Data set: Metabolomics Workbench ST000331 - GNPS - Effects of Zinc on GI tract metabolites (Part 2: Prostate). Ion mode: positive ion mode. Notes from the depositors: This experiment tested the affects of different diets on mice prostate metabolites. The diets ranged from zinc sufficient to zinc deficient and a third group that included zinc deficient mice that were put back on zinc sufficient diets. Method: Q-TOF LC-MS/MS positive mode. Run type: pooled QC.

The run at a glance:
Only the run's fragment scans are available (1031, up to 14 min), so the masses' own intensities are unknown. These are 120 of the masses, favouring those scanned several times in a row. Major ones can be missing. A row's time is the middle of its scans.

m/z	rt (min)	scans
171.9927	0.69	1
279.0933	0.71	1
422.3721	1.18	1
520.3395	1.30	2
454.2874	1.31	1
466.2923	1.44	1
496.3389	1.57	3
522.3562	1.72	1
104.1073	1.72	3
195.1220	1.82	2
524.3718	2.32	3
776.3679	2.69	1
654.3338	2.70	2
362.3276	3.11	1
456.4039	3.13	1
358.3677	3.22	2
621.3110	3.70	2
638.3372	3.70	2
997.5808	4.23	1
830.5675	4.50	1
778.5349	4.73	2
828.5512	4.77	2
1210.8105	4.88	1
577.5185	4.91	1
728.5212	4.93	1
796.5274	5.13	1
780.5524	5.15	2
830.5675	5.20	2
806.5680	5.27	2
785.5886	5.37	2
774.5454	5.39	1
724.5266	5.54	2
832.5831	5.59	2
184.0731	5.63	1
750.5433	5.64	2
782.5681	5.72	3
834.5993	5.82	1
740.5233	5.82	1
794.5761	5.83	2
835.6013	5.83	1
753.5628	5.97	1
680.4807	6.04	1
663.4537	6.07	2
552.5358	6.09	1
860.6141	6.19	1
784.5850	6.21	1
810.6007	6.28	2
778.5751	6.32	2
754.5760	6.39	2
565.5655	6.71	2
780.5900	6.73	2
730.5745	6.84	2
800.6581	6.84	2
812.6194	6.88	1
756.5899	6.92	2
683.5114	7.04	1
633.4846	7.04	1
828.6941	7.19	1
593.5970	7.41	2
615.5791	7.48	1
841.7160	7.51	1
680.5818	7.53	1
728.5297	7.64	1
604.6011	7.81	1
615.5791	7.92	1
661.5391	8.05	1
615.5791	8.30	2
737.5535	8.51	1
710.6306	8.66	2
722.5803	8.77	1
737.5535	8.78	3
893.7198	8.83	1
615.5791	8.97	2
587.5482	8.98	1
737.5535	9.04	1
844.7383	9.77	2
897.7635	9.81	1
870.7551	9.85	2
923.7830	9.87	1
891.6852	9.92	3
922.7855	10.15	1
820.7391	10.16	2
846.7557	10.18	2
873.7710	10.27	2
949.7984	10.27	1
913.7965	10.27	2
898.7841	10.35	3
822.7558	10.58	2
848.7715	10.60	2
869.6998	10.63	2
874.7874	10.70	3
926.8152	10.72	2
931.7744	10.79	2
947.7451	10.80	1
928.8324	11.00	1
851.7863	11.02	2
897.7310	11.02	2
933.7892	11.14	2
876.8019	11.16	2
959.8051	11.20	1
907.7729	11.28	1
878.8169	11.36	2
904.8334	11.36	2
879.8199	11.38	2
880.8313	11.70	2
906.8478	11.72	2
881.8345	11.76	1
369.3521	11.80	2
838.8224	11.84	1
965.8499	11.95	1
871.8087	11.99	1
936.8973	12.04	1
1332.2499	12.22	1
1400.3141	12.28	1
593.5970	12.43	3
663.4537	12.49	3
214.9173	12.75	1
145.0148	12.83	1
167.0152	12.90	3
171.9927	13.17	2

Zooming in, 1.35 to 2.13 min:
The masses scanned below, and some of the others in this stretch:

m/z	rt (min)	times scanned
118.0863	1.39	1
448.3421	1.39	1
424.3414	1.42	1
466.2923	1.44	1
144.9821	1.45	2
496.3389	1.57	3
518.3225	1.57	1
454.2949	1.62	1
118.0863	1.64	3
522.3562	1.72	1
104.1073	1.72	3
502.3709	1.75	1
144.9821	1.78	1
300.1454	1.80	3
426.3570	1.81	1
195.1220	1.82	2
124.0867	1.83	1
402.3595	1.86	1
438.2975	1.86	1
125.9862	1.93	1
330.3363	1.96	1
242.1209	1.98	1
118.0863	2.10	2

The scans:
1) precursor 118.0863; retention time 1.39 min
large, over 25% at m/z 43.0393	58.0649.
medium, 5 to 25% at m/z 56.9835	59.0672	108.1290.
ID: Mass differences fit C2H4O2 to 58.0649.

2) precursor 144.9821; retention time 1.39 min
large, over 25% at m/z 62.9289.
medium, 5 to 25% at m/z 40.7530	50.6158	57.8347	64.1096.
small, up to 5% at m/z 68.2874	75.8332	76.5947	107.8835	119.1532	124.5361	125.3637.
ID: Tentative composition C2H7ClO3P+. Some main peaks are unassigned, so the spectrum may be mixed.

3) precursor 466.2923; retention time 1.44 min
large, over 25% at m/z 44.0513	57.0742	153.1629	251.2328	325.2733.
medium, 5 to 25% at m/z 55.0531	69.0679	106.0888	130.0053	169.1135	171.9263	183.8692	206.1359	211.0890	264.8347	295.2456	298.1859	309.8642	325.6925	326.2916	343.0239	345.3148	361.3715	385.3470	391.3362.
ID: LPE 17:1, C22H44NO7P, [M+H]+; lysophosphatidylethanolamine by its class-specific fragments. Double-bond position and branching are not determined.
Fragment ions: m/z 153.1629 C11H21+; m/z 325.2733 C20H37O3+ loss of C2H8NO4P

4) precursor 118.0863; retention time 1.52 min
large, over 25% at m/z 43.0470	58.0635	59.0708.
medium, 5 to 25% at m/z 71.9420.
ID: Tentative composition C5H12NO2+. Some main peaks are unassigned, so the spectrum may be mixed.

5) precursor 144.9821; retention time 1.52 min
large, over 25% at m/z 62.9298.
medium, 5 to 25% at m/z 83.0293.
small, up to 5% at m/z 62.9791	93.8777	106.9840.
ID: Tentative composition C2H7ClO3P+. Some main peaks are unassigned, so the spectrum may be mixed.

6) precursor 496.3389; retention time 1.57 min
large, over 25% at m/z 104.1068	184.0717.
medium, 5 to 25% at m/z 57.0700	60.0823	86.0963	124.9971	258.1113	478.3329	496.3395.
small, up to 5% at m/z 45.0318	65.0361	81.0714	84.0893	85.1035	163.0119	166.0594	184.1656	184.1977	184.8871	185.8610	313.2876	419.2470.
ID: No confident match or formula.

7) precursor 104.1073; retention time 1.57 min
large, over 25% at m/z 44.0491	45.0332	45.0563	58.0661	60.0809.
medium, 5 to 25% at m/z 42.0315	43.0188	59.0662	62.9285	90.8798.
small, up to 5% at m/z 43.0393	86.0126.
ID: The ion is C5H14NO+. A better scan would help confirm this.
Fragment ions: m/z 44.0491 C2H6N+ loss of C3H8O; m/z 45.0332 C2H5O+ loss of C3H9N; m/z 58.0661 C3H8N+ loss of C2H6O; m/z 60.0809 C3H10N+ loss of C2H4O

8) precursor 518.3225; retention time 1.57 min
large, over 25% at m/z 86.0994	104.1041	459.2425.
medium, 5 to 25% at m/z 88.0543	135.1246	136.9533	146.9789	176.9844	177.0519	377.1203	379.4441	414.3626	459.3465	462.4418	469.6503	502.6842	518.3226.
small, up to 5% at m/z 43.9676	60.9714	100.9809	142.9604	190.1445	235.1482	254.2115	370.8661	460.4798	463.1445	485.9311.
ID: The ion is C24H50NNaO7P+. Some main peaks are unassigned, so the spectrum may be mixed.

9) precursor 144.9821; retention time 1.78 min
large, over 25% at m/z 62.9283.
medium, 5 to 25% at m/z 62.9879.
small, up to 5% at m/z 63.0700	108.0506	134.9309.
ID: Reads as inorganic or metal-containing ion.

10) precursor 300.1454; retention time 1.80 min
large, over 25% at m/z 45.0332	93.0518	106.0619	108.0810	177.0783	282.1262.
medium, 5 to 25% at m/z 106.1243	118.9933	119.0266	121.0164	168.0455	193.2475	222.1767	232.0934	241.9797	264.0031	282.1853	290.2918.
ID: No annotation.

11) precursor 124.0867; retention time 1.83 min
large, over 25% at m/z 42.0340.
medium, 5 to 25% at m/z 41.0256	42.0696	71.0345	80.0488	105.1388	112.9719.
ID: The ion is C6H10N3+.
Fragment ions: m/z 42.0340 C2H4N+ loss of C4H6N2; m/z 80.0488 C5H6N+ loss of CH4N2

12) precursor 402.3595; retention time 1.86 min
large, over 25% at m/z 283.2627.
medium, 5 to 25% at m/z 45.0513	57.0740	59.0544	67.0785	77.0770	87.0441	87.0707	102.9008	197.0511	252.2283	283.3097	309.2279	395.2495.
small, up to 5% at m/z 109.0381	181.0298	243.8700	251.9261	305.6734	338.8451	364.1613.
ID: Candidate ion formulas, none certain: C23H48NO4+ 0.09.

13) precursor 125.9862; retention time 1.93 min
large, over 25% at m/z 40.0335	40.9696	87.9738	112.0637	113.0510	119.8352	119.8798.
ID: Reads as inorganic or metal-containing ion.

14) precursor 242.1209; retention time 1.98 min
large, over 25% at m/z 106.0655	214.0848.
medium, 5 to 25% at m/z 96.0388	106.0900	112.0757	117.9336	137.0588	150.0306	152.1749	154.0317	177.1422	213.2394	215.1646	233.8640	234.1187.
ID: Candidate ion formulas, none certain: C12H20NO2S+ 0.09.

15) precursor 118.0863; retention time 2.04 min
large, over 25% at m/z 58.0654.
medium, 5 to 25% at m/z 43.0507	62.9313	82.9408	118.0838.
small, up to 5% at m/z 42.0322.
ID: Tentative composition C5H12NO2+.
Fragment ions: m/z 58.0654 C3H8N+ loss of C2H4O2

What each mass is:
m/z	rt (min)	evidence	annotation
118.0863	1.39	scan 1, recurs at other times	unknown (perhaps background, or a peak's tail)
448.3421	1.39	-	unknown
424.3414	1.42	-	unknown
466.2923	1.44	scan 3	LPE 17:1, C22H44NO7P [M+H]+
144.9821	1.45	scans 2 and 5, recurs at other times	tentatively C2H7ClO3P+ (the spectrum may be mixed) (perhaps background, or a peak's tail)
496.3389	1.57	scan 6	unknown
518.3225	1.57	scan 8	probably C24H50NNaO7P+ (the spectrum may be mixed)
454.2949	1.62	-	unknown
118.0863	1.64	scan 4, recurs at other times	tentatively C5H12NO2+ (the spectrum may be mixed) (perhaps background, or a peak's tail)
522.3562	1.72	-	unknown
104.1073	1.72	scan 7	probably C5H14NO+
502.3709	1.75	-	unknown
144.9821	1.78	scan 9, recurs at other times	probably an inorganic or metal-containing ion (perhaps background, or a peak's tail)
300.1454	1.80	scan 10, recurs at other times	unknown (perhaps background, or a peak's tail)
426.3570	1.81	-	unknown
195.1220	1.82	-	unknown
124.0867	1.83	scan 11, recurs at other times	C6H10N3+ (perhaps background, or a peak's tail)
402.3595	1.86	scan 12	unknown
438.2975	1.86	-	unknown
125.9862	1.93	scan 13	probably an inorganic or metal-containing ion
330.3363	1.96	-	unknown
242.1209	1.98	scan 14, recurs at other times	unknown (perhaps background, or a peak's tail)
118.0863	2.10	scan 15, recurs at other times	tentatively C5H12NO2+ (perhaps background, or a peak's tail)